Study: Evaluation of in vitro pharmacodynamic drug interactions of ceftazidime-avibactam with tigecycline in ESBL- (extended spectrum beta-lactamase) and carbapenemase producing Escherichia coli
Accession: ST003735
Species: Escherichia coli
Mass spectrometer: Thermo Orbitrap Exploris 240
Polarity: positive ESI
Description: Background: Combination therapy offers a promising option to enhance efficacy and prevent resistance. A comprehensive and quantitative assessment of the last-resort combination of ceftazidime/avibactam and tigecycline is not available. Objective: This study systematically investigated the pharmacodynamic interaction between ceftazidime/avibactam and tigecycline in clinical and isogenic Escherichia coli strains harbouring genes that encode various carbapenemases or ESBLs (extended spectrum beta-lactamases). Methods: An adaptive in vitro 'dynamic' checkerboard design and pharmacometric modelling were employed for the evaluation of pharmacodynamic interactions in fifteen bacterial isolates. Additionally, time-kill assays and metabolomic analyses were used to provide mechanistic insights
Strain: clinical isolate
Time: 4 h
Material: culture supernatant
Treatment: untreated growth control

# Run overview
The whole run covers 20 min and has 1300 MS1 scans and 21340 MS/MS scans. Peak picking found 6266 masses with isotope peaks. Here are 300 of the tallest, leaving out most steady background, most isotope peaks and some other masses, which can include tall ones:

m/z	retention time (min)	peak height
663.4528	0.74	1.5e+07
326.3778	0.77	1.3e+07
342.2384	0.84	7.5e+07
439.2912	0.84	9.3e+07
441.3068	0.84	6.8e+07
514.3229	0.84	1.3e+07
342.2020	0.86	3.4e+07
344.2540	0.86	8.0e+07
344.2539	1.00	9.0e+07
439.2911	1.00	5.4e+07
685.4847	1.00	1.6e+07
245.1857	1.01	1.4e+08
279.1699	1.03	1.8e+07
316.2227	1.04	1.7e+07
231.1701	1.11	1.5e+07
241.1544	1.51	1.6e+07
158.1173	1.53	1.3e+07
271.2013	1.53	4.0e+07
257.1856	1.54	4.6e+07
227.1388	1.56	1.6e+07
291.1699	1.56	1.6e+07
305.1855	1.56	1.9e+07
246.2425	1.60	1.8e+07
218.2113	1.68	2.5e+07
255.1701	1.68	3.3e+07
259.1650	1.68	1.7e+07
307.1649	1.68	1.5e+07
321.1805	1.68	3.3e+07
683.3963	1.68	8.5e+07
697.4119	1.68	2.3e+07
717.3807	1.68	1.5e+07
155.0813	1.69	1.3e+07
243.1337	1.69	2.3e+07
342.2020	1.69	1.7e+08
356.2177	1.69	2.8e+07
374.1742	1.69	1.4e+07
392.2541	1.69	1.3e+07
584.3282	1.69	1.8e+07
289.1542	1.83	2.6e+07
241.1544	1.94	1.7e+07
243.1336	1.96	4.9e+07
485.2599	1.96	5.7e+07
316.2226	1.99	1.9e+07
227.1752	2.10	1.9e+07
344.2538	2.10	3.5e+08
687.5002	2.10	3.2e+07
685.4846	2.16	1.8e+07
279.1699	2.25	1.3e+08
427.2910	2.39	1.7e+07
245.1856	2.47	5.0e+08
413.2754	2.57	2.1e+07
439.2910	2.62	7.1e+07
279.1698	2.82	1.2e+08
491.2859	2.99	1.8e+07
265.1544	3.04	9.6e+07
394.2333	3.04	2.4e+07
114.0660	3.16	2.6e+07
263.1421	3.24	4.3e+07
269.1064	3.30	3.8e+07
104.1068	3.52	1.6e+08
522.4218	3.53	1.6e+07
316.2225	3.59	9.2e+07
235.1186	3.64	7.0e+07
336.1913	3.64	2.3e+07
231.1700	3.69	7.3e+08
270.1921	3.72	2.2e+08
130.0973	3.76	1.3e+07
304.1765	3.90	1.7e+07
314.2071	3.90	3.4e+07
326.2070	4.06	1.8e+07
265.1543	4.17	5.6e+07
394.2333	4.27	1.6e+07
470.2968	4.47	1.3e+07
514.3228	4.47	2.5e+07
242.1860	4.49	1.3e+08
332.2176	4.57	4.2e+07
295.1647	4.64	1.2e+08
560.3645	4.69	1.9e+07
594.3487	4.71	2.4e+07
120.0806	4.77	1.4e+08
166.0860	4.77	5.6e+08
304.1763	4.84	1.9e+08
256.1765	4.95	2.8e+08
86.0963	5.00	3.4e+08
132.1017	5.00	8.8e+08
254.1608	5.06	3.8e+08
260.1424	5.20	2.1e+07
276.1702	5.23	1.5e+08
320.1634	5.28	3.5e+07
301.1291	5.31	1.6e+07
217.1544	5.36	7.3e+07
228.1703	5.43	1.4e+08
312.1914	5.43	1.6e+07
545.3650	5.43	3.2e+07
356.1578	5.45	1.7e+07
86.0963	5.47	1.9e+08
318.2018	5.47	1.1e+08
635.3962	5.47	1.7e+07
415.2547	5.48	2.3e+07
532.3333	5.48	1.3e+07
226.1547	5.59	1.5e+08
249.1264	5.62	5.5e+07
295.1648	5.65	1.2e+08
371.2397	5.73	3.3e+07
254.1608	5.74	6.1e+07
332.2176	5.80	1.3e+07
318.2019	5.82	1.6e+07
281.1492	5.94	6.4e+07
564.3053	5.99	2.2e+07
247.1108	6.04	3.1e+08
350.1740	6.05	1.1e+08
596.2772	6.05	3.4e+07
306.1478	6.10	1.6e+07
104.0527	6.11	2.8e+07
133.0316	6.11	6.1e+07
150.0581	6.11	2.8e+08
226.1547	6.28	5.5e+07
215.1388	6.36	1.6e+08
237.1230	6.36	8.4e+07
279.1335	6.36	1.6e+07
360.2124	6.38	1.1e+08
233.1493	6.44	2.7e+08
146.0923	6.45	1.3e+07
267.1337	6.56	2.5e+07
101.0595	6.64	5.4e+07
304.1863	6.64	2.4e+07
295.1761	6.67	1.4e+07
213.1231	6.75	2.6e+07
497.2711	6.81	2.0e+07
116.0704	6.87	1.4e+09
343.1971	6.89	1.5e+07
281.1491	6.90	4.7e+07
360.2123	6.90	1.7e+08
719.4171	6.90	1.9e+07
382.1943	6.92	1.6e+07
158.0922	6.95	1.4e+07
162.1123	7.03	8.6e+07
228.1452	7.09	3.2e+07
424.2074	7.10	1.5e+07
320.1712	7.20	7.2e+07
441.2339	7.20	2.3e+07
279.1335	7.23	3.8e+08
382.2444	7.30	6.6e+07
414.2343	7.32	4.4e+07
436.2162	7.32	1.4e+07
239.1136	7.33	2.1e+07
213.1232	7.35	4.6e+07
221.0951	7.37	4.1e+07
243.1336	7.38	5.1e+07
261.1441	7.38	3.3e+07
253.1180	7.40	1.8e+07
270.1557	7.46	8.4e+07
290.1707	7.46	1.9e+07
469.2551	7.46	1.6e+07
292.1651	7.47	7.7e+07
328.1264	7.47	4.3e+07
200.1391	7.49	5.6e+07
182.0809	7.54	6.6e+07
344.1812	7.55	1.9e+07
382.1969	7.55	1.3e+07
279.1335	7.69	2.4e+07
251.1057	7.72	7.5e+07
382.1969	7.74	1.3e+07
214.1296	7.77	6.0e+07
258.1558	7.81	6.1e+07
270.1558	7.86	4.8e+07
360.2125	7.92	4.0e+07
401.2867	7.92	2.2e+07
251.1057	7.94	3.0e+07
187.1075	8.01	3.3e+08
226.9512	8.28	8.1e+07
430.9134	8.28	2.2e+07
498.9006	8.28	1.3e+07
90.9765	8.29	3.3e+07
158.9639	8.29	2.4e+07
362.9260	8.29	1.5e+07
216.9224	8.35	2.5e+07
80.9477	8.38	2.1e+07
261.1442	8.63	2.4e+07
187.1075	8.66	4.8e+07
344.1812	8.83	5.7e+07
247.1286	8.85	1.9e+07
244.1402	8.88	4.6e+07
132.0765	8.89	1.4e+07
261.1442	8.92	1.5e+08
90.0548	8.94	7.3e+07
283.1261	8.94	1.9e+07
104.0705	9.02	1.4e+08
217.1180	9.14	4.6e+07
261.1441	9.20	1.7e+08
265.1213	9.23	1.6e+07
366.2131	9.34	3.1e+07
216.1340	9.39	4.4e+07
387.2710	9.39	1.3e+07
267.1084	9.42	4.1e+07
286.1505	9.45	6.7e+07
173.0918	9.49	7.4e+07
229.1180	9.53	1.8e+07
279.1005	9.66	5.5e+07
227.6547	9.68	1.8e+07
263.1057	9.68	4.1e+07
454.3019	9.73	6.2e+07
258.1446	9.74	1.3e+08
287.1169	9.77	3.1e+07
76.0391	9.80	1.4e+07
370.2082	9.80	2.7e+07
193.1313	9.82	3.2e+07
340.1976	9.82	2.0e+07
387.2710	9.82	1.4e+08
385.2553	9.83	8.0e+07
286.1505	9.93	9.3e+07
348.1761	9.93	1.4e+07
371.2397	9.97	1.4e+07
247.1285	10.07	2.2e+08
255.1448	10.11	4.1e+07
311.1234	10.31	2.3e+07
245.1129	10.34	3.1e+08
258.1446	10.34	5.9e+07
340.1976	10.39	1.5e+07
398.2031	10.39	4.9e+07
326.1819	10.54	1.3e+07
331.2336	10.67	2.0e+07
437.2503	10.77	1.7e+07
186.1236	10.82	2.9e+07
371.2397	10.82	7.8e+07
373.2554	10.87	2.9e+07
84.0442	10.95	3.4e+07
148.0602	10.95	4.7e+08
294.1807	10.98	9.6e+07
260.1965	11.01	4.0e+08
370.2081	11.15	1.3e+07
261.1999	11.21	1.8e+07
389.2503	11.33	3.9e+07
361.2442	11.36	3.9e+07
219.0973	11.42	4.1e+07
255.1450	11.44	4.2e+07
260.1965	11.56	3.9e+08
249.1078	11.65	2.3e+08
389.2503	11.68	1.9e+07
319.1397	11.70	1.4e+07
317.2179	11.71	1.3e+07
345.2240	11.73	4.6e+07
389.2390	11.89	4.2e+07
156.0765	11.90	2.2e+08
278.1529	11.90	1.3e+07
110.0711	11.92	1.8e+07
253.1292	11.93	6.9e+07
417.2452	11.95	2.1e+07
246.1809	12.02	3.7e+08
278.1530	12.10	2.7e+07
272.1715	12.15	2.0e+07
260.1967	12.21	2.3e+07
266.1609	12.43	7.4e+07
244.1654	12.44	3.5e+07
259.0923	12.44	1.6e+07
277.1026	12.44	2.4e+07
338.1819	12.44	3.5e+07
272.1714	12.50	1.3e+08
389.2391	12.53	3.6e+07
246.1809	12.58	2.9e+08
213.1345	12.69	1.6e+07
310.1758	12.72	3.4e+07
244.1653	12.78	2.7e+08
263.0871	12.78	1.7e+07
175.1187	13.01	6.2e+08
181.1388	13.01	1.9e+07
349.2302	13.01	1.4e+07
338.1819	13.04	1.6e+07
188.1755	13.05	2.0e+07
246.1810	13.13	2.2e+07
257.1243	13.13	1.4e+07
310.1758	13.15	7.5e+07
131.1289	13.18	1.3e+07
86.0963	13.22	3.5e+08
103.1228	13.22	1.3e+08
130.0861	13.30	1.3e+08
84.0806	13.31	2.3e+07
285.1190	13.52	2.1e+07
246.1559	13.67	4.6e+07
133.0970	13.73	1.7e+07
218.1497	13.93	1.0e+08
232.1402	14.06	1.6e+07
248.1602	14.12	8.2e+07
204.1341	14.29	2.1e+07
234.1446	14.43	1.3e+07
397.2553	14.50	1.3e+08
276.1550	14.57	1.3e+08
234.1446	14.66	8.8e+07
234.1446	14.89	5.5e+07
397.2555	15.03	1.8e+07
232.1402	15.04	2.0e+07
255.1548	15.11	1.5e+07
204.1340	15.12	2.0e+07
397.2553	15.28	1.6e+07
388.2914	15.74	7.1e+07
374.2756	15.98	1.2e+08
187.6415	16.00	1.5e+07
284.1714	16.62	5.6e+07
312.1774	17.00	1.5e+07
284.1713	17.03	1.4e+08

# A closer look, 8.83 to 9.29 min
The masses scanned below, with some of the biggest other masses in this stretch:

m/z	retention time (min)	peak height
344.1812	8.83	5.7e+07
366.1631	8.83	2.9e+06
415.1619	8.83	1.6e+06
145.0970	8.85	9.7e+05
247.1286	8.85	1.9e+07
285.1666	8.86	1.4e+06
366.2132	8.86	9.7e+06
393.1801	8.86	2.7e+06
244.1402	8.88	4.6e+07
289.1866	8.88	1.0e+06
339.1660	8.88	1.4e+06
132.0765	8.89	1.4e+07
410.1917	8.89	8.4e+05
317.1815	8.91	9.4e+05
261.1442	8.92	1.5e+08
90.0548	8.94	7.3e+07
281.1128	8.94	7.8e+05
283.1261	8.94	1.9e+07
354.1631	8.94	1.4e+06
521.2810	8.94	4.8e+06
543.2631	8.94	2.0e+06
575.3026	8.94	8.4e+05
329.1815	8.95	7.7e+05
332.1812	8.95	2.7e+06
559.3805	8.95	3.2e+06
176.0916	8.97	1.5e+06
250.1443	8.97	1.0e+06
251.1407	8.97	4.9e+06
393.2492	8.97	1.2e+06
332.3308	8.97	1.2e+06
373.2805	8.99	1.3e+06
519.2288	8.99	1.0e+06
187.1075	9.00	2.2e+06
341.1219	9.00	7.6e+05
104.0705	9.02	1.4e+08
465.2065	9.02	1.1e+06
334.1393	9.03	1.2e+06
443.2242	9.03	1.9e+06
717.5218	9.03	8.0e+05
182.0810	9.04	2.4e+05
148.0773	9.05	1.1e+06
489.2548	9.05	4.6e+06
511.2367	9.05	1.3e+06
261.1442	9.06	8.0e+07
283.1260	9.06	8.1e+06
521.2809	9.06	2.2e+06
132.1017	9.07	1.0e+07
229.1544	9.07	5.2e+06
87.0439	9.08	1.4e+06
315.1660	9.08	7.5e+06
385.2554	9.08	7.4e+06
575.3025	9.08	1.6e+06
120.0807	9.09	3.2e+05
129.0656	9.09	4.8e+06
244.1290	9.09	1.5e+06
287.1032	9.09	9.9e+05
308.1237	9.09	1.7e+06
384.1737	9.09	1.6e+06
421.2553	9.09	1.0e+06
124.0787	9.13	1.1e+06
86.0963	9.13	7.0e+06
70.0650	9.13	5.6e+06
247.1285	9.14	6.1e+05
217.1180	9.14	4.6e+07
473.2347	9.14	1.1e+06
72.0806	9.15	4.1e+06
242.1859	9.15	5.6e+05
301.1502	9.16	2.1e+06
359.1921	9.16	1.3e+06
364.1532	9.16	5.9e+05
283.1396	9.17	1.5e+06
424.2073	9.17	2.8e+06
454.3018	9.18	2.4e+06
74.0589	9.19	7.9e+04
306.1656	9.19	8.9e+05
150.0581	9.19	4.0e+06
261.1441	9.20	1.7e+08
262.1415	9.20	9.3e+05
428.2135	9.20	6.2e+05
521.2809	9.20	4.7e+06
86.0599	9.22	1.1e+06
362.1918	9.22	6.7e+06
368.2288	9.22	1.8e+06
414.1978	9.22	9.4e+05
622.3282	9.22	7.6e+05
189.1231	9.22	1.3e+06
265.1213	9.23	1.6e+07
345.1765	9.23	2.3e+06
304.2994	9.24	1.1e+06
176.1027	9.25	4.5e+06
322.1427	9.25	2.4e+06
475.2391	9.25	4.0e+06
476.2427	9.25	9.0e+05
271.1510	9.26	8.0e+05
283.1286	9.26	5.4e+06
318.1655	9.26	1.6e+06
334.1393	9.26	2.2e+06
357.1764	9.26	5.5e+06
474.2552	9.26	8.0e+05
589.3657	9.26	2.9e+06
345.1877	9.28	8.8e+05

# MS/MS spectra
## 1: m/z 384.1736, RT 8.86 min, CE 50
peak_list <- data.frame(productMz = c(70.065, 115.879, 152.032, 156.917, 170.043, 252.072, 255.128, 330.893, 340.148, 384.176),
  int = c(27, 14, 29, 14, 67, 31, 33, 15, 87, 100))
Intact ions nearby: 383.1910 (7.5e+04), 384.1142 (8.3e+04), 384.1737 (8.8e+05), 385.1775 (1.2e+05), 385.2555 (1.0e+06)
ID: Ion C15H27N3NaO7+, likely [M+Na]+ of C15H27N3O7; structure open. (p = 0.97).
Annotated peaks: m/z 384.176 precursor; m/z 340.148 C13H23N3NaO6+ loss of C2H4O; m/z 252.072 C9H13N2NaO5+•; m/z 170.043 C5H9NNaO4+; m/z 152.032 C5H7NNaO3+; m/z 70.065 C4H8N+

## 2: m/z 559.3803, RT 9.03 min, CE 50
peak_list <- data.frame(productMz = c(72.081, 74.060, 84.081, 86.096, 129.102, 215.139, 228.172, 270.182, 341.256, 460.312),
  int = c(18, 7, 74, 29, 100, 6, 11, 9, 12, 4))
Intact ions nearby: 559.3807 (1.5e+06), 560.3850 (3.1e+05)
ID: Ion C26H51N6O7+, likely [M+H]+ of C26H50N6O7; structure open. (p = 0.99). Class: Carboxylic acids and derivatives.
Annotated peaks: m/z 215.139 C10H19N2O3+; m/z 129.102 C6H13N2O+; m/z 86.096 C5H12N+; m/z 84.081 C5H10N+; m/z 74.060 C3H8NO+; m/z 72.081 C4H10N+

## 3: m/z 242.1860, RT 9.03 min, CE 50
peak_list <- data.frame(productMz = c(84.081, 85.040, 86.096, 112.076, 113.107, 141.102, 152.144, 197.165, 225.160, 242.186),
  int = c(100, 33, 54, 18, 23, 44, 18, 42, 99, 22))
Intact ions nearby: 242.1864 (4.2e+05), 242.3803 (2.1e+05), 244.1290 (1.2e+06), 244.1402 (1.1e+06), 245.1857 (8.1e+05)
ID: Ion C12H24N3O2+, likely [M+H]+ of C12H23N3O2; structure open. (p = 0.74).
Ranked candidates for C12H23N3O2 [M+H]+: 3-(4-aminobutyl)-6-(2-methylpropyl)piperazine-2,5-dione, CC(C)CC1NC(=O)C(CCCCN)NC1=O (34%); 3-(4-aminobutyl)-6-[(2S)-butan-2-yl]piperazine-2,5-dione, CCC(C)C1NC(=O)C(CCCCN)NC1=O (in silico) (12%); something else (54%)
Annotated peaks: m/z 242.186 precursor; m/z 225.160 C12H21N2O2+ loss of NH3; m/z 197.165 C11H21N2O+ loss of CH3NO; m/z 152.144 C10H18N+ loss of C2H6N2O2; m/z 141.102 C7H13N2O+; m/z 113.107 C6H13N2+; m/z 112.076 C6H10NO+; m/z 86.096 C5H12N+; m/z 85.040 C3H5N2O+; m/z 84.081 C5H10N+

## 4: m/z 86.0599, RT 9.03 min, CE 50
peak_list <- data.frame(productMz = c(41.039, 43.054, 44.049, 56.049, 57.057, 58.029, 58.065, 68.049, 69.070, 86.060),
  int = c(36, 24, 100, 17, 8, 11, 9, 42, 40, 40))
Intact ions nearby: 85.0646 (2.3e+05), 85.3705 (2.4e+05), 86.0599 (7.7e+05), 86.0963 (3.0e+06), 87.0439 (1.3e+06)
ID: Ion C4H8NO+, likely [M+H]+ of C4H7NO; structure open. (p = 0.91).
Ranked candidates for C4H7NO [M+H]+: pyrrolidin-3-one, O=C1CCNC1 (10%); 2-methylazetidin-3-one, CC1NCC1=O (3%); something else (87%)
Annotated peaks: m/z 86.060 precursor; m/z 68.049 C4H6N+ loss of H2O; m/z 58.065 C3H8N+ loss of CO; m/z 58.029 C2H4NO+ loss of C2H4; m/z 56.049 C3H6N+ loss of CH2O; m/z 44.049 C2H6N+ loss of C2H2O; m/z 43.054 C3H7+ loss of HNCO; m/z 41.039 C3H5+ loss of CH3NO

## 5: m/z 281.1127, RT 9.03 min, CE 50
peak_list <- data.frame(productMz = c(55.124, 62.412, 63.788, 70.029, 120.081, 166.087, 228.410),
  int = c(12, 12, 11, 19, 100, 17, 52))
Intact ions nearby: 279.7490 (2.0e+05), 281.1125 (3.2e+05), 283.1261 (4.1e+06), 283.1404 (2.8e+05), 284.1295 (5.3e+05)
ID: Ion C13H17N2O5+, likely [M+H]+ of C13H16N2O5; structure open. (p = 0.98).
Ranked candidates for C13H16N2O5 [M+H]+: beta-aspartyl-phenylalanine, NC(CC(=O)NC(Cc1ccccc1)C(=O)O)C(=O)O (12%); Asp-Phe, NC(CC(=O)O)C(=O)NC(Cc1ccccc1)C(=O)O (9%); something else (79%)
Annotated peaks: m/z 166.087 C9H12NO2+; m/z 120.081 C8H10N+; m/z 70.029 C3H4NO+

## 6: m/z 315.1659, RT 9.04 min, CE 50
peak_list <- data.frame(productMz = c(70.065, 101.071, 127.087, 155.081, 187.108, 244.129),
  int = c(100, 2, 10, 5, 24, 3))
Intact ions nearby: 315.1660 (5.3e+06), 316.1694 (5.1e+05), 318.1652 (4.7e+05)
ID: Ion C13H23N4O5+, likely [M+H]+ of C13H22N4O5; structure open. (p = 1.00). Class: Polypeptides.
Ranked candidates for C13H22N4O5 [M+H]+: CC(N)C(=O)NCC(=O)N1CCCC1C(=O)NC(C)C(=O)O (in silico) (21%); something else (79%)
Annotated peaks: m/z 187.108 C8H15N2O3+; m/z 155.081 C7H11N2O2+; m/z 127.087 C6H11N2O+; m/z 70.065 C4H8N+

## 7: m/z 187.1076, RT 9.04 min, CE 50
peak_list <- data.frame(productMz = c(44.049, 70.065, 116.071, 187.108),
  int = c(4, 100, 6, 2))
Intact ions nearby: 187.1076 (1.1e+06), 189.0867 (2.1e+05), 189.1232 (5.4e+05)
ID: Ion C8H15N2O3+, likely [M+H]+ of C8H14N2O3; structure open. (p = 0.94). Class: Carboxylic acids and derivatives.
Ranked candidates for C8H14N2O3 [M+H]+: Alanyl-proline, CC(N)C(=O)N1CCCC1C(=O)O (47%); something else (53%)
Annotated peaks: m/z 187.108 precursor; m/z 116.071 C5H10NO2+ loss of C3H5NO; m/z 70.065 C4H8N+; m/z 44.049 C2H6N+

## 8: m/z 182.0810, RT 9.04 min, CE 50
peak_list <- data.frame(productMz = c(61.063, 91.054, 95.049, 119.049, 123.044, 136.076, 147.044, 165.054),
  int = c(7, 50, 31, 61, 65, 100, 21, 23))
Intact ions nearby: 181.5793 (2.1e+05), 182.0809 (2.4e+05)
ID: Tyrosine, C9H11NO3, [M+H]+, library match (level 2). SMILES NC(Cc1ccc(O)cc1)C(=O)O No standard was run, so an isomer is possible. (Organic acids and derivatives / Carboxylic acids and derivatives).
Annotated peaks: m/z 165.054 C9H9O3+ loss of NH3; m/z 147.044 C9H7O2+ loss of H2O + NH3; m/z 136.076 C8H10NO+ loss of CH2O2; m/z 123.044 C7H7O2+ loss of C2H5NO; m/z 119.049 C8H7O+ loss of CH5NO2; m/z 95.049 C6H7O+ loss of C3H5NO2; m/z 91.054 C7H7+ loss of C2H5NO3

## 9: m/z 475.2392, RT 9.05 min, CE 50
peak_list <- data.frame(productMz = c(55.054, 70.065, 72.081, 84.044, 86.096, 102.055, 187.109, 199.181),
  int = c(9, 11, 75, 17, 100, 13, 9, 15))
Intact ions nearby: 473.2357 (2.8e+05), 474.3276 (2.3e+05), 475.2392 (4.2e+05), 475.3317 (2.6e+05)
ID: Ion formula C20H35N4O9+; adduct and structure open. (p = 1.00). Class: Polypeptides.
Annotated peaks: m/z 199.181 C11H23N2O+; m/z 102.055 C4H8NO2+; m/z 86.096 C5H12N+; m/z 84.044 C4H6NO+; m/z 72.081 C4H10N+; m/z 70.065 C4H8N+; m/z 55.054 C4H7+

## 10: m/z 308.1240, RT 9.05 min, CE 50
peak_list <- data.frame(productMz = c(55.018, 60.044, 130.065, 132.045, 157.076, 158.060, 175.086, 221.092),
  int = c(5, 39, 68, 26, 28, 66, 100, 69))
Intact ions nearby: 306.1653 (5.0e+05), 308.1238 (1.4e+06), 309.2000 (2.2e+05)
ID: Ion C14H18N3O5+, likely [M+H]+ of C14H17N3O5; structure open. (p = 0.99). Class: Carboxylic acids and derivatives.
Ranked candidates for C14H17N3O5 [M+H]+: NC(CO)C(=O)NC(CC1C(=O)Nc2ccccc21)C(=O)O (in silico) (12%); NC(CC1C(=O)Nc2ccccc21)C(=O)NC(CO)C(=O)O (in silico) (5%); something else (83%)
Annotated peaks: m/z 221.092 C11H13N2O3+ loss of C3H5NO2; m/z 175.086 C10H11N2O+; m/z 158.060 C10H8NO+; m/z 157.076 C10H9N2+; m/z 132.045 C8H6NO+; m/z 130.065 C9H8N+; m/z 60.044 C2H6NO+; m/z 55.018 C3H3O+

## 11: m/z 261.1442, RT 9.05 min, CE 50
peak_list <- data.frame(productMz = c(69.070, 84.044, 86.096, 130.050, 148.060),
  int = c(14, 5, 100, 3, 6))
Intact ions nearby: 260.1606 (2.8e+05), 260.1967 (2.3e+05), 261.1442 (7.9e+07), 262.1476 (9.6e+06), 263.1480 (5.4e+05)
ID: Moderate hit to Leu-Glu, CC(C)CC(N)C(=O)NC(CCC(=O)O)C(=O)O; C11H20N2O5 as [M+H]+. The formula is firmer than the structure. Could also be Isoleucylglutamate (CCC(C)C(N)C(=O)NC(CCC(=O)O)C(=O)O). Belongs to Organic acids and derivatives / Carboxylic acids and derivatives.
Annotated peaks: m/z 148.060 C5H10NO4+; m/z 130.050 C5H8NO3+; m/z 86.096 C5H12N+; m/z 84.044 C4H6NO+; m/z 69.070 C5H9+

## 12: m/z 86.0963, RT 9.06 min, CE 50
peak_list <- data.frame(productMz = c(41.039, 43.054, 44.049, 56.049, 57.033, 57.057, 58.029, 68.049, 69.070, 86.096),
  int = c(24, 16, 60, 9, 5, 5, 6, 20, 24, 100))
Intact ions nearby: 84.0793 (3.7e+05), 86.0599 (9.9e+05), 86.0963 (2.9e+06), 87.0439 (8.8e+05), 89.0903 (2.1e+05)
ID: Ion formula C5H12N+; adduct and structure open. (p = 1.00).
Annotated peaks: m/z 86.096 precursor; m/z 69.070 C5H9+ loss of NH3; m/z 56.049 C3H6N+ loss of C2H6; m/z 44.049 C2H6N+ loss of C3H6; m/z 43.054 C3H7+ loss of C2H5N; m/z 41.039 C3H5+ loss of C2H7N

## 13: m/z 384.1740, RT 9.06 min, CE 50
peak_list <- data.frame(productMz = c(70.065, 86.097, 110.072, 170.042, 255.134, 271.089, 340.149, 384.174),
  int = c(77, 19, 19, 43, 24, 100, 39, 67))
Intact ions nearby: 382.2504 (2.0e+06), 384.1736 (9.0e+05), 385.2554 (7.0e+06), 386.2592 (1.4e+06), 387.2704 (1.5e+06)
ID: Ion C15H27N3NaO7+, likely [M+Na]+ of C15H27N3O7; structure open. (p = 0.97).
Annotated peaks: m/z 384.174 precursor; m/z 271.089 C9H16N2NaO6+; m/z 255.134 C12H19N2O4+; m/z 170.042 C5H9NNaO4+; m/z 110.072 C5H8N3+; m/z 86.097 C5H12N+; m/z 70.065 C4H8N+

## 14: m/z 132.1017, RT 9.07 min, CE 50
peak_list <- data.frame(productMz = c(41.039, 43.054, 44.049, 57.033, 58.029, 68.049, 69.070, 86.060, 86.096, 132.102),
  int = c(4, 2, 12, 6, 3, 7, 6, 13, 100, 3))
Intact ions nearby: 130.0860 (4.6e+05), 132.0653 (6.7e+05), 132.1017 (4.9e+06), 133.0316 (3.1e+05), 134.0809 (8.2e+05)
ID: Level 3: C6H13NO2 | [M+H]+ | Leucine or isomer | CC(C)CC(N)C(=O)O Ambiguous: Norleucine (CCCCC(N)C(=O)O) fits too. Belongs to Organic acids and derivatives / Carboxylic acids and derivatives.
Annotated peaks: m/z 132.102 precursor; m/z 86.096 C5H12N+ loss of CH2O2; m/z 69.070 C5H9+ loss of CH5NO2; m/z 44.049 C2H6N+ loss of C4H8O2; m/z 43.054 C3H7+ loss of C3H7NO2; m/z 41.039 C3H5+ loss of C3H9NO2

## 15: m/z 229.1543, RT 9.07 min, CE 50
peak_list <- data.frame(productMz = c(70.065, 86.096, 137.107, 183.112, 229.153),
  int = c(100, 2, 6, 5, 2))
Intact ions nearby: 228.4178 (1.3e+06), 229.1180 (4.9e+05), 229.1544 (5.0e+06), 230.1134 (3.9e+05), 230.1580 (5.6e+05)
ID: Ion formula C11H21N2O3+; adduct and structure open. (p = 0.99). Class: Carboxylic acids and derivatives. Possibly formed in the source.
Annotated peaks: m/z 229.153 precursor; m/z 183.112 C9H15N2O2+ loss of C2H6O; m/z 137.107 C8H13N2+ loss of C3H8O3; m/z 70.065 C4H8N+

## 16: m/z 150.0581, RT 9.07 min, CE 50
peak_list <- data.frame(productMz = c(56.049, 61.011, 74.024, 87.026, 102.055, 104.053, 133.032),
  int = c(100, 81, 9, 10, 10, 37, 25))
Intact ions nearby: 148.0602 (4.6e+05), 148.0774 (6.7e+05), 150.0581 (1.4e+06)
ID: Neutral formula C5H11NO2S ([M+H]+); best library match Methionine, SMILES CSCCC(N)C(=O)O. (Organic acids and derivatives > Carboxylic acids and derivatives).
Annotated peaks: m/z 133.032 C5H9O2S+ loss of NH3; m/z 104.053 C4H10NS+ loss of CH2O2; m/z 102.055 C4H8NO2+ loss of CH4S; m/z 87.026 C4H7S+ loss of CH5NO2; m/z 74.024 C2H4NO2+ loss of C3H8S; m/z 61.011 C2H5S+ loss of C3H7NO2; m/z 56.049 C3H6N+ loss of C2H6O2S

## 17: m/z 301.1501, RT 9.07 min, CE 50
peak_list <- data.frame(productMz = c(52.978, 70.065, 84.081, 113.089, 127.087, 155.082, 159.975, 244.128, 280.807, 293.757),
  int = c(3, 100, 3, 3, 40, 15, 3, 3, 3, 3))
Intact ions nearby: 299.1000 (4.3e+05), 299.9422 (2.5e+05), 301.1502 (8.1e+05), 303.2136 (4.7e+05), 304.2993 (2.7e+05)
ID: Ion C12H21N4O5+, likely [M+H]+ of C12H20N4O5; structure open. (p = 0.99). Class: Polypeptides.
Ranked candidates for C12H20N4O5 [M+H]+: CC(NC(=O)C1CCCN1C(=O)CN)C(=O)NCC(=O)O (in silico) (14%); something else (86%)
Annotated peaks: m/z 155.082 C7H11N2O2+; m/z 127.087 C6H11N2O+; m/z 70.065 C4H8N+

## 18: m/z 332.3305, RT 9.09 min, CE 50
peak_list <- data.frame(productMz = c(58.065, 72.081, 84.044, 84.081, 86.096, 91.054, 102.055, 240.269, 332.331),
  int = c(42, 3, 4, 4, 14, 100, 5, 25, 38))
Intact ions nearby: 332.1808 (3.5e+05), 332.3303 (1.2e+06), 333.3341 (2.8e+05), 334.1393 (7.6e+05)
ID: Ion formula C23H42N+; adduct and structure open. (p = 1.00). Class: Benzene and substituted derivatives.
Annotated peaks: m/z 332.331 precursor; m/z 240.269 C16H34N+ loss of C7H8; m/z 91.054 C7H7+; m/z 86.096 C5H12N+; m/z 84.081 C5H10N+; m/z 58.065 C3H8N+

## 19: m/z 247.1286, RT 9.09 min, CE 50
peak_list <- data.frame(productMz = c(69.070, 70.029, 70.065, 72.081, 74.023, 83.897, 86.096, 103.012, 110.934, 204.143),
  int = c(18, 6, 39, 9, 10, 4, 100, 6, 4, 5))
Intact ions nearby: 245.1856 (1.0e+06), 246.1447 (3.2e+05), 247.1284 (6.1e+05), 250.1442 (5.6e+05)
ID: Ion formula C10H19N2O5+; adduct and structure open. (p = 1.00). Class: Carboxylic acids and derivatives. Possibly formed in the source.
Annotated peaks: m/z 86.096 C5H12N+; m/z 74.023 C2H4NO2+; m/z 72.081 C4H10N+; m/z 70.065 C4H8N+; m/z 70.029 C3H4NO+; m/z 69.070 C5H9+

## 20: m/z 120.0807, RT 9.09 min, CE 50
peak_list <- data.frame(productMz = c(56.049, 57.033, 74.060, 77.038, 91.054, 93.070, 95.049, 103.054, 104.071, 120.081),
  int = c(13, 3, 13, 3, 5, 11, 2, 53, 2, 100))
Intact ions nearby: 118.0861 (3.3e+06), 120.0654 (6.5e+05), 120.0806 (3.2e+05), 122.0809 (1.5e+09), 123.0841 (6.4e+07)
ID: Ion formula C8H10N+; adduct and structure open. Possibly formed in the source. (p = 1.00).
Annotated peaks: m/z 120.081 precursor; m/z 103.054 C8H7+ loss of NH3; m/z 93.070 C7H9+ loss of HCN; m/z 91.054 C7H7+ loss of CH3N; m/z 77.038 C6H5+ loss of C2H5N; m/z 56.049 C3H6N+ loss of C5H4

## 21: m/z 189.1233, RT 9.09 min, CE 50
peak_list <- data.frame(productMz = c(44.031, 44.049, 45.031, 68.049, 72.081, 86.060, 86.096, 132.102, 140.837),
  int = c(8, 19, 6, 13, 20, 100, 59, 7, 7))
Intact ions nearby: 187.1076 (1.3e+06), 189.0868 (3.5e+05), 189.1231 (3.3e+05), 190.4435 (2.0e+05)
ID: Ion C8H17N2O3+, likely [M+H]+ of C8H16N2O3; structure open. (p = 0.94). Class: Carboxylic acids and derivatives.
Annotated peaks: m/z 132.102 C6H14NO2+ loss of C2H3NO; m/z 86.096 C5H12N+; m/z 86.060 C4H8NO+; m/z 72.081 C4H10N+; m/z 68.049 C4H6N+; m/z 44.049 C2H6N+

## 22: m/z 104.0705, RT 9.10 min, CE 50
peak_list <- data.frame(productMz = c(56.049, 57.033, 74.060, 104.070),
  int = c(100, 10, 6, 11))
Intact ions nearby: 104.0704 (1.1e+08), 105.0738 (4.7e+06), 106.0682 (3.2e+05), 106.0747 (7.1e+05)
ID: Ion formula C4H10NO2+; adduct and structure open. (p = 1.00).
Annotated peaks: m/z 104.070 precursor; m/z 74.060 C3H8NO+ loss of CH2O; m/z 57.033 C3H5O+ loss of CH5NO; m/z 56.049 C3H6N+ loss of CH4O2

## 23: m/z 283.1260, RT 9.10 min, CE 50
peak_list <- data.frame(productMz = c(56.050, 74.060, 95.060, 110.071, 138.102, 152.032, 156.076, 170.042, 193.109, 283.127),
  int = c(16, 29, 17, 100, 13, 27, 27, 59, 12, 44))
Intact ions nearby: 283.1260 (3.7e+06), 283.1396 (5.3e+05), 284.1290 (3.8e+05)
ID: Elutes with scan 11, and together they fit one molecule, C11H20N2O5, as [M+H]+ there and [M+Na]+ here. The ion is then C11H20N2NaO5+.
Annotated peaks: m/z 283.127 precursor; m/z 193.109 C11H15NO2+•; m/z 170.042 C5H9NNaO4+; m/z 152.032 C5H7NNaO3+; m/z 95.060 C5H7N2+; m/z 74.060 C3H8NO+; m/z 56.050 C3H6N+

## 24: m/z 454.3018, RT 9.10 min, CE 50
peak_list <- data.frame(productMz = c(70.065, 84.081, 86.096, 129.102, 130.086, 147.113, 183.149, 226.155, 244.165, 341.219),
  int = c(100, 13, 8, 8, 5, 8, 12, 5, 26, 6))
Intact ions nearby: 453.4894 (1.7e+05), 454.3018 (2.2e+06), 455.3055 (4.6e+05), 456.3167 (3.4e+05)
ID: Ion C22H40N5O5+, likely [M+H]+ of C22H39N5O5; structure open. (p = 1.00). Class: Polypeptides.
Ranked candidates for C22H39N5O5 [M+H]+: CCC(C)C(N)C(=O)N1CCCC1C(=O)N1CCCC1C(=O)NC(CCCCN)C(=O)O (in silico) (20%); something else (80%)
Annotated peaks: m/z 244.165 C11H22N3O3+; m/z 226.155 C11H20N3O2+; m/z 183.149 C10H19N2O+; m/z 147.113 C6H15N2O2+; m/z 130.086 C6H12NO2+; m/z 129.102 C6H13N2O+; m/z 86.096 C5H12N+; m/z 84.081 C5H10N+; m/z 70.065 C4H8N+

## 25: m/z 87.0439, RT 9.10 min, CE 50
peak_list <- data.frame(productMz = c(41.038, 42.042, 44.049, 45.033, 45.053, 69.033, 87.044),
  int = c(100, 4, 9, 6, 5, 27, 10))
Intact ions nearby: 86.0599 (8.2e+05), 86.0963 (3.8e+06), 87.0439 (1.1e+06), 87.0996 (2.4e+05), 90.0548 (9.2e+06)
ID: Ion formula C4H7O2+; adduct and structure open. Possibly formed in the source. (p = 1.00).
Annotated peaks: m/z 87.044 precursor; m/z 69.033 C4H5O+ loss of H2O; m/z 45.033 C2H5O+ loss of C2H2O; m/z 41.038 C3H5+ loss of CH2O2

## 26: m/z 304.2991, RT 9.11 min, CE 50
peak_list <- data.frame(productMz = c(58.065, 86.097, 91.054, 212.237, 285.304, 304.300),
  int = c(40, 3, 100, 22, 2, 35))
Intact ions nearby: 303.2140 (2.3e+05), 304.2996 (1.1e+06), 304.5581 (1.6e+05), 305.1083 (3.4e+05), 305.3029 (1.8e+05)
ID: Benzododecinium, CCCCCCCCCCCC[N+](C)(C)Cc1ccccc1 or a close isomer (C21H38N, [M]+). (p = 0.97). Class: Benzene and substituted derivatives.
Annotated peaks: m/z 304.300 precursor; m/z 212.237 C14H30N+ loss of C7H8; m/z 91.054 C7H7+; m/z 58.065 C3H8N+

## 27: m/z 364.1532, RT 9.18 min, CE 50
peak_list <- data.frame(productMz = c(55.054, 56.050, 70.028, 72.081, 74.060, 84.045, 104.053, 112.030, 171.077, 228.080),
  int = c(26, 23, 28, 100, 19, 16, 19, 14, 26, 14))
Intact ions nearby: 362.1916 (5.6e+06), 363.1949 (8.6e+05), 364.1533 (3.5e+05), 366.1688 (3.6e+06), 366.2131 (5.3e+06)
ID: Ion C14H26N3O6S+, likely [M+H]+ of C14H25N3O6S; structure open. (p = 0.93). Class: Carboxylic acids and derivatives. This scan alone may not settle the call.
Ranked candidates for C14H25N3O6S [M+H]+: Val-Asp-Met, CSCCC(NC(=O)C(CC(=O)O)NC(=O)C(N)C(C)C)C(=O)O (25%); CSCCC(NC(=O)CC(NC(=O)C(N)C(C)C)C(=O)O)C(=O)O (in silico) (12%); something else (63%)
Annotated peaks: m/z 228.080 C9H14N3O2S+; m/z 171.077 C7H11N2O3+; m/z 104.053 C4H10NS+; m/z 84.045 C4H6NO+; m/z 74.060 C3H8NO+; m/z 72.081 C4H10N+; m/z 70.028 C3H4NO+; m/z 56.050 C3H6N+; m/z 55.054 C4H7+

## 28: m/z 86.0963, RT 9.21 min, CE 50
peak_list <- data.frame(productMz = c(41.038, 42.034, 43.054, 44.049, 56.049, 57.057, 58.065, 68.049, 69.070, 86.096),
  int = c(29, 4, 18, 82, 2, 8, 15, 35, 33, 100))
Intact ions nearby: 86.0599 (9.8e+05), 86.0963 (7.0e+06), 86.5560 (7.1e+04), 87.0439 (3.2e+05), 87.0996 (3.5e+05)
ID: Ion C5H12N+, likely [M+H]+ of C5H11N; structure open. (p = 0.73).
Ranked candidates for C5H11N [M+H]+: pentan-2-imine, CCCC(C)=N (13%); 2-methylbutan-1-imine, CCC(C)C=N (3%); something else (84%)
Annotated peaks: m/z 86.096 precursor; m/z 69.070 C5H9+ loss of NH3; m/z 58.065 C3H8N+ loss of C2H4; m/z 44.049 C2H6N+ loss of C3H6; m/z 43.054 C3H7+ loss of C2H5N; m/z 42.034 C2H4N+ loss of C3H8; m/z 41.038 C3H5+ loss of C2H7N

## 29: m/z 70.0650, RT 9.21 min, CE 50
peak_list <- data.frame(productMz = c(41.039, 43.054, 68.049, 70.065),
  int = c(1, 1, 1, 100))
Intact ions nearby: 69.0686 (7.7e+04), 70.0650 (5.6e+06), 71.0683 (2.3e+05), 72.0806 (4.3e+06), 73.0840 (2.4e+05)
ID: Ion formula C4H8N+; adduct and structure open. (p = 0.99).
Annotated peaks: m/z 70.065 precursor; m/z 43.054 C3H7+ loss of HCN; m/z 41.039 C3H5+ loss of CH3N

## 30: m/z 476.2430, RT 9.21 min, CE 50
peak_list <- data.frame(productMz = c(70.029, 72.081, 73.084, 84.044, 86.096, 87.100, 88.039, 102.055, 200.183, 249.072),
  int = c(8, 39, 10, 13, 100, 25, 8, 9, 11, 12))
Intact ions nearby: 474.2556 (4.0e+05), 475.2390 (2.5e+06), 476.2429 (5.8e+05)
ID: Ion C20H35N4O9+, likely [M+H]+ of C20H34N4O9; structure open. (p = 0.92) Class: Polypeptides. What was isolated is the M+1 isotope of that ion.

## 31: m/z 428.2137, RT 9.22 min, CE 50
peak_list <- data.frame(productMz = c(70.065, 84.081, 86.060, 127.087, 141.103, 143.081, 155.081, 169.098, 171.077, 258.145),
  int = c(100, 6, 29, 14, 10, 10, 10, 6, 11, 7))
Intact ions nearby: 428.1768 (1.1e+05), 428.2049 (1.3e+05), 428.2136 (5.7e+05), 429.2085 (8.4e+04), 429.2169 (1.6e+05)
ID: Ion C18H30N5O7+, likely [M+H]+ of C18H29N5O7; structure open. (p = 0.90). Class: Polypeptides.
Annotated peaks: m/z 258.145 C11H20N3O4+; m/z 171.077 C7H11N2O3+; m/z 169.098 C8H13N2O2+; m/z 155.081 C7H11N2O2+; m/z 143.081 C6H11N2O2+; m/z 141.103 C7H13N2O+; m/z 127.087 C6H11N2O+; m/z 86.060 C4H8NO+; m/z 84.081 C5H10N+; m/z 70.065 C4H8N+

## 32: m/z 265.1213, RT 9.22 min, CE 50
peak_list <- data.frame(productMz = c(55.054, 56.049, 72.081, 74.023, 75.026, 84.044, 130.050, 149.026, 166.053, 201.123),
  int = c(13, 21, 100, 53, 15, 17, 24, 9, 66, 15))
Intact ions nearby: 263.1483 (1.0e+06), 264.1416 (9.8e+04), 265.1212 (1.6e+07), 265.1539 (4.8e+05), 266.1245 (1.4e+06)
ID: Tentatively CC(C)C(N)C(=O)NC(CC[S+](C)[O-])C(=O)O or a related isomer (C10H20N2O4S, [M+H]+). (p = 0.65). Class: Carboxylic acids and derivatives.
Annotated peaks: m/z 201.123 C9H17N2O3+ loss of CH4OS; m/z 166.053 C5H12NO3S+ loss of C5H9NO; m/z 149.026 C5H9O3S+; m/z 130.050 C5H8NO3+; m/z 84.044 C4H6NO+; m/z 74.023 C2H4NO2+; m/z 72.081 C4H10N+; m/z 56.049 C3H6N+; m/z 55.054 C4H7+

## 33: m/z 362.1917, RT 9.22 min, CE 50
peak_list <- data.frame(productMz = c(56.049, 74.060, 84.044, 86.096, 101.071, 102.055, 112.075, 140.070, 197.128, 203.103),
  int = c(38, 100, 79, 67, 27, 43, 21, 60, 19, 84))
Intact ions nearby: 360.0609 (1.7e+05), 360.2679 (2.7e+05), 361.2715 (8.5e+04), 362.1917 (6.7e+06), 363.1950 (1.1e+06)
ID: Tentatively Thr-Glu-Ile, CCC(C)C(NC(=O)C(CCC(=O)O)NC(=O)C(N)C(C)O)C(=O)O or a related isomer (C15H27N3O7, [M+H]+). (p = 0.51).
Ranked candidates for C15H27N3O7 [M+H]+: Thr-Glu-Ile, CCC(C)C(NC(=O)C(CCC(=O)O)NC(=O)C(N)C(C)O)C(=O)O (17%); Thr-Ile-Glu, CCC(C)C(NC(=O)C(N)C(C)O)C(=O)NC(CCC(=O)O)C(=O)O (3%); something else (80%)
Annotated peaks: m/z 203.103 C8H15N2O4+; m/z 197.128 C10H17N2O2+; m/z 140.070 C7H10NO2+; m/z 112.075 C6H10NO+; m/z 102.055 C4H8NO2+; m/z 101.071 C4H9N2O+; m/z 86.096 C5H12N+; m/z 84.044 C4H6NO+; m/z 74.060 C3H8NO+; m/z 56.049 C3H6N+

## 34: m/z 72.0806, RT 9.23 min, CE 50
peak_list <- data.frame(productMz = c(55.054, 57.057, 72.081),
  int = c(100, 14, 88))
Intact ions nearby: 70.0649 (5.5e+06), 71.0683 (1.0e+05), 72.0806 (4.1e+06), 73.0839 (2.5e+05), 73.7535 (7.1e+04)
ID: Ion formula C4H10N+; adduct and structure open. Possibly formed in the source. (p = 1.00).
Annotated peaks: m/z 72.081 precursor; m/z 55.054 C4H7+ loss of NH3

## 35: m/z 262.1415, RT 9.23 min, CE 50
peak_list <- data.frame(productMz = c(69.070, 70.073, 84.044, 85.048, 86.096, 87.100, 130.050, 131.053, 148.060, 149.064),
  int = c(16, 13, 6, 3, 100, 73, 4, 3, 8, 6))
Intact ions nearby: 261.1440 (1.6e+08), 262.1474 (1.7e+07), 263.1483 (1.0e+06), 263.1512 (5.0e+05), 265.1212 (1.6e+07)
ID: Fragments with one fitting formula: 148.060 C5H10NO4+, 86.096 C5H12N+, 84.044 C4H6NO+, 69.070 C5H9+. Commonly read as 86.096 (leucine or isoleucine immonium), though other structures fit. The spectrum may be mixed.

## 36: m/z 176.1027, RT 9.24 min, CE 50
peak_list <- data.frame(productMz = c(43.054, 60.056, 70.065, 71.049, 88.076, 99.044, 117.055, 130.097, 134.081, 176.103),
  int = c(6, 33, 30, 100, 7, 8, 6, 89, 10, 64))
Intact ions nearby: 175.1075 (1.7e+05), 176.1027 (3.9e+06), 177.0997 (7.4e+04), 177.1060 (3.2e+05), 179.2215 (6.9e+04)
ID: Tentatively 5-Guanidino-2-hydroxypentanoic acid, N=C(N)NCCCC(O)C(=O)O (C6H13N3O3, [M+H]+). (p = 0.63).
Ranked candidates for C6H13N3O3 [M+H]+: 5-Guanidino-2-hydroxypentanoic acid, N=C(N)NCCCC(O)C(=O)O (63%); something else (37%)
Annotated peaks: m/z 176.103 precursor; m/z 134.081 C5H12NO3+ loss of CH2N2; m/z 130.097 C5H12N3O+ loss of CH2O2; m/z 117.055 C5H9O3+ loss of CH5N3; m/z 99.044 C5H7O2+ loss of CH7N3O; m/z 88.076 C4H10NO+ loss of C2H4N2O2; m/z 71.049 C4H7O+; m/z 70.065 C4H8N+; m/z 43.054 C3H7+

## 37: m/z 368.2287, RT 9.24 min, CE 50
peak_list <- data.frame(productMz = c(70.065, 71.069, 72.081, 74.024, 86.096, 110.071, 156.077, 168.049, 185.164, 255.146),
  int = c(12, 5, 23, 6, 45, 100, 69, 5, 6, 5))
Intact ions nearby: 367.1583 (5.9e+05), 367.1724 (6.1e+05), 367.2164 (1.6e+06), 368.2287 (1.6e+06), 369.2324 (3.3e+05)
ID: Ion C17H30N5O4+, likely [M+H]+ of C17H29N5O4; structure open. (p = 0.99). Class: Polypeptides.
Annotated peaks: m/z 255.146 C11H19N4O3+; m/z 185.164 C10H21N2O+; m/z 156.077 C6H10N3O2+; m/z 110.071 C5H8N3+; m/z 86.096 C5H12N+; m/z 74.024 C2H4NO2+; m/z 72.081 C4H10N+; m/z 70.065 C4H8N+

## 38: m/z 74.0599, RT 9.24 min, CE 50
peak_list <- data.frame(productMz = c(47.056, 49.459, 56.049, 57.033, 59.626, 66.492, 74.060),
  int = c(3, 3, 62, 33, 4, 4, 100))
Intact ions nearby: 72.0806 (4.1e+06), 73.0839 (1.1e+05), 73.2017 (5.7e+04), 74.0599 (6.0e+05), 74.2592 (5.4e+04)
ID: Ion C3H8NO+, likely [M+H]+ of C3H7NO; structure open. (p = 0.83).
Ranked candidates for C3H7NO [M+H]+: Propanamide, CCC(N)=O (35%); 2-aminoprop-2-en-1-ol, C=C(N)CO (11%); Aminoacetone, CC(=O)CN (11%); N-Methylacetamide, CNC(C)=O (9%); something else (34%)
Annotated peaks: m/z 74.060 precursor; m/z 57.033 C3H5O+ loss of NH3; m/z 56.049 C3H6N+ loss of H2O

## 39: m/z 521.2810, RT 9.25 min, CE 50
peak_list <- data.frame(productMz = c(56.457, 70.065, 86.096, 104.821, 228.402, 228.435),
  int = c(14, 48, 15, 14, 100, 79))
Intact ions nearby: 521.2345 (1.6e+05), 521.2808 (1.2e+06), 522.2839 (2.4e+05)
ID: Ion formula C22H41N4O10+; adduct and structure open. This ion alone may not settle the call. Some main peaks are unassigned, so the spectrum may be mixed.

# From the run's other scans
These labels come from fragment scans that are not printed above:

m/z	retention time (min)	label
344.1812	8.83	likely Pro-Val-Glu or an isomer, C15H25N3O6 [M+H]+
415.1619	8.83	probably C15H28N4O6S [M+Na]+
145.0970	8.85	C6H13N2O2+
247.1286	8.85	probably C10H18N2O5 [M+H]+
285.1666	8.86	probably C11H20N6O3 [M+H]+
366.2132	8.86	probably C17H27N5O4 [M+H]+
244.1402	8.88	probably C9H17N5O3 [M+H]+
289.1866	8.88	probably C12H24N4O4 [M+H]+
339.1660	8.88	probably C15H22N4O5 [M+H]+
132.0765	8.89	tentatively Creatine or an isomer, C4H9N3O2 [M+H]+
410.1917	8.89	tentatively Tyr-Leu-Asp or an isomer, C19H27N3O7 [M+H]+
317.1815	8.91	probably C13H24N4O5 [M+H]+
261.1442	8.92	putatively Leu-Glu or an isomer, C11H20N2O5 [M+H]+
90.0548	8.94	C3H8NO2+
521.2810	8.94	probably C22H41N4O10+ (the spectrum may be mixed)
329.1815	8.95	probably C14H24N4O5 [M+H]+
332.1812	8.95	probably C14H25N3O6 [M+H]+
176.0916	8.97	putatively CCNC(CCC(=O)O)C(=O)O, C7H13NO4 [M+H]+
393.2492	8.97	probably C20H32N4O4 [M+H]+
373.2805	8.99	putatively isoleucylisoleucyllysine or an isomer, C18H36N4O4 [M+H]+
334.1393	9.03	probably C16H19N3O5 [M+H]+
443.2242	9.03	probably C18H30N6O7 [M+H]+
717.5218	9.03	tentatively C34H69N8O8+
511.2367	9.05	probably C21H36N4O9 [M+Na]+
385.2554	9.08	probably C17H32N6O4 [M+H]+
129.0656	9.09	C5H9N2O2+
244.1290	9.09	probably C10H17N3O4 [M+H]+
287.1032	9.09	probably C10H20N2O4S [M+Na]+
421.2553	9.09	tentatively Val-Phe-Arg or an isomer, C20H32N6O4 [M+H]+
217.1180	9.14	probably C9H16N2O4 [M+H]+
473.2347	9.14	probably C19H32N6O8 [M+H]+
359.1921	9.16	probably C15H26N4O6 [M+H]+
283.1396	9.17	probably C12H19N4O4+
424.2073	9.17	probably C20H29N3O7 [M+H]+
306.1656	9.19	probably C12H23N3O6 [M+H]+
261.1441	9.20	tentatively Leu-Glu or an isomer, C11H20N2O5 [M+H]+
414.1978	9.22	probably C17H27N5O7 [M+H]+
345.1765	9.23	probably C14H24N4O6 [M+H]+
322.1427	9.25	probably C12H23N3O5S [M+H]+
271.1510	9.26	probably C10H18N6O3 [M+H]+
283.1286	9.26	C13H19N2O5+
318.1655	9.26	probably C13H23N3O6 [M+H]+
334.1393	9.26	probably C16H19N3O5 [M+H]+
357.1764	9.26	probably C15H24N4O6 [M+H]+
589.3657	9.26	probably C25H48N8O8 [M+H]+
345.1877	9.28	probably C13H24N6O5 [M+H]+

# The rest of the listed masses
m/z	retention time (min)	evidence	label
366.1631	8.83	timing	probably [M+Na]+ of the molecule that gives 344.1812 (likely Pro-Val-Glu or an isomer)
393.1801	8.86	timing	probably [M+H]+ of the molecule that gives 415.1619 (C15H28N4O6S)
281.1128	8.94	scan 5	probably C13H16N2O5 [M+H]+
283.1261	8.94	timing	probably [M+Na]+ of the molecule that gives 261.1442 (putatively Leu-Glu or an isomer)
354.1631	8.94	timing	probably [M+Na]+ of the molecule that gives 332.1812 (C14H25N3O6)
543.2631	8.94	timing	probably [2M+Na]+ of the molecule that gives 261.1442 (putatively Leu-Glu or an isomer)
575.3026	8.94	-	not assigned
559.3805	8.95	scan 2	probably C26H50N6O7 [M+H]+
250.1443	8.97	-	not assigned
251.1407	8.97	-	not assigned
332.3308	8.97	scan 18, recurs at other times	C23H42N+ (perhaps background, or a peak's tail)
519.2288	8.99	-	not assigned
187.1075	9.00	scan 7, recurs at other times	probably C8H14N2O3 [M+H]+ (perhaps background, or a peak's tail)
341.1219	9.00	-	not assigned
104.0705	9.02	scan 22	C4H10NO2+
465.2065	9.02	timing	probably [M+Na]+ of the molecule that gives 443.2242 (C18H30N6O7)
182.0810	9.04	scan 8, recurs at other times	putatively Tyrosine, C9H11NO3 [M+H]+ (perhaps background, or a peak's tail)
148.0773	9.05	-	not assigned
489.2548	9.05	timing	probably [M+H]+ of the molecule that gives 511.2367 (C21H36N4O9)
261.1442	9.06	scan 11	tentatively Leu-Glu or an isomer, C11H20N2O5 [M+H]+
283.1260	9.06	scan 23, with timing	probably [M+Na]+ of the molecule that gives 261.1442 (tentatively Leu-Glu or an isomer)
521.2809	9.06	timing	probably [2M+H]+ of the molecule that gives 261.1442 (tentatively Leu-Glu or an isomer)
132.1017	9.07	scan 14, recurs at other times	tentatively Leucine or an isomer, C6H13NO2 [M+H]+ (perhaps background, or a peak's tail)
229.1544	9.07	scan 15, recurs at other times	C11H21N2O3+ (perhaps background, or a peak's tail)
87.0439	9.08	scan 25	C4H7O2+
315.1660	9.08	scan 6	probably C13H22N4O5 [M+H]+
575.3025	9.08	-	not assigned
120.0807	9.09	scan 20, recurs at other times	C8H10N+ (perhaps background, or a peak's tail)
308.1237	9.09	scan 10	probably C14H17N3O5 [M+H]+
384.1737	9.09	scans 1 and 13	probably C15H27N3O7 [M+Na]+
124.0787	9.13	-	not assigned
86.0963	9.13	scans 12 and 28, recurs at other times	probably C5H11N [M+H]+ (perhaps background, or a peak's tail)
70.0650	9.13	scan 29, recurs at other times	C4H8N+ (perhaps background, or a peak's tail)
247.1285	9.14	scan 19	C10H19N2O5+
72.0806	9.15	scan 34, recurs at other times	C4H10N+ (perhaps background, or a peak's tail)
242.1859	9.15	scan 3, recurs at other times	probably C12H23N3O2 [M+H]+ (perhaps background, or a peak's tail)
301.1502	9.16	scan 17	probably C12H20N4O5 [M+H]+
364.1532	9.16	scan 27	probably C14H25N3O6S [M+H]+
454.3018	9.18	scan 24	probably C22H39N5O5 [M+H]+
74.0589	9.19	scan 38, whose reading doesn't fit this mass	not assigned
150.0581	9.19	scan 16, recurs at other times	putatively Methionine, C5H11NO2S [M+H]+ (perhaps background, or a peak's tail)
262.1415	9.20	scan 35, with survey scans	probably an isotope peak of 261.1441
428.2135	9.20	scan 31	probably C18H29N5O7 [M+H]+
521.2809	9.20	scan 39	probably C22H41N4O10+ (the spectrum may be mixed)
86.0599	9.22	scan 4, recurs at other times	probably C4H7NO [M+H]+ (perhaps background, or a peak's tail)
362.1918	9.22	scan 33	tentatively Thr-Glu-Ile or an isomer, C15H27N3O7 [M+H]+
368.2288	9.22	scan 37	probably C17H29N5O4 [M+H]+
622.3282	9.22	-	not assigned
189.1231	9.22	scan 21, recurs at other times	probably C8H16N2O3 [M+H]+ (perhaps background, or a peak's tail)
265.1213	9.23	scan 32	tentatively CC(C)C(N)C(=O)NC(CC[S+](C)[O-])C(=O)O or an isomer, C10H20N2O4S [M+H]+
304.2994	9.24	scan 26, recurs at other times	Benzododecinium or an isomer, C21H38N [M]+, usually a lab contaminant (perhaps background, or a peak's tail)
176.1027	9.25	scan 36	tentatively 5-Guanidino-2-hydroxypentanoic acid, C6H13N3O3 [M+H]+
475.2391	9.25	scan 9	C20H35N4O9+
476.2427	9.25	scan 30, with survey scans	probably an isotope peak of 475.2391
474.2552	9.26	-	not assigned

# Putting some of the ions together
- At 8.83 min, 2 masses probably come from one molecule, likely Pro-Val-Glu or an isomer (C15H25N3O6): 344.1812 [M+H]+ and 366.1631 [M+Na]+.
- At 8.83 min, 2 masses probably come from one molecule, C15H28N4O6S: 415.1619 [M+Na]+ and 393.1801 [M+H]+.
- At 8.92 min, 3 masses probably come from one molecule, putatively Leu-Glu or an isomer (C11H20N2O5): 261.1442 [M+H]+, 283.1261 [M+Na]+ and 543.2631 [2M+Na]+.
- At 8.95 min, 2 masses probably come from one molecule, C14H25N3O6: 332.1812 [M+H]+ and 354.1631 [M+Na]+.
- At 9.03 min, 2 masses probably come from one molecule, C18H30N6O7: 443.2242 [M+H]+ and 465.2065 [M+Na]+.
- At 9.05 min, 2 masses probably come from one molecule, C21H36N4O9: 511.2367 [M+Na]+ and 489.2548 [M+H]+.
- At 9.06 min, 3 masses probably come from one molecule, tentatively Leu-Glu or an isomer (C11H20N2O5): 261.1442 [M+H]+, 283.1260 [M+Na]+ and 521.2809 [2M+H]+.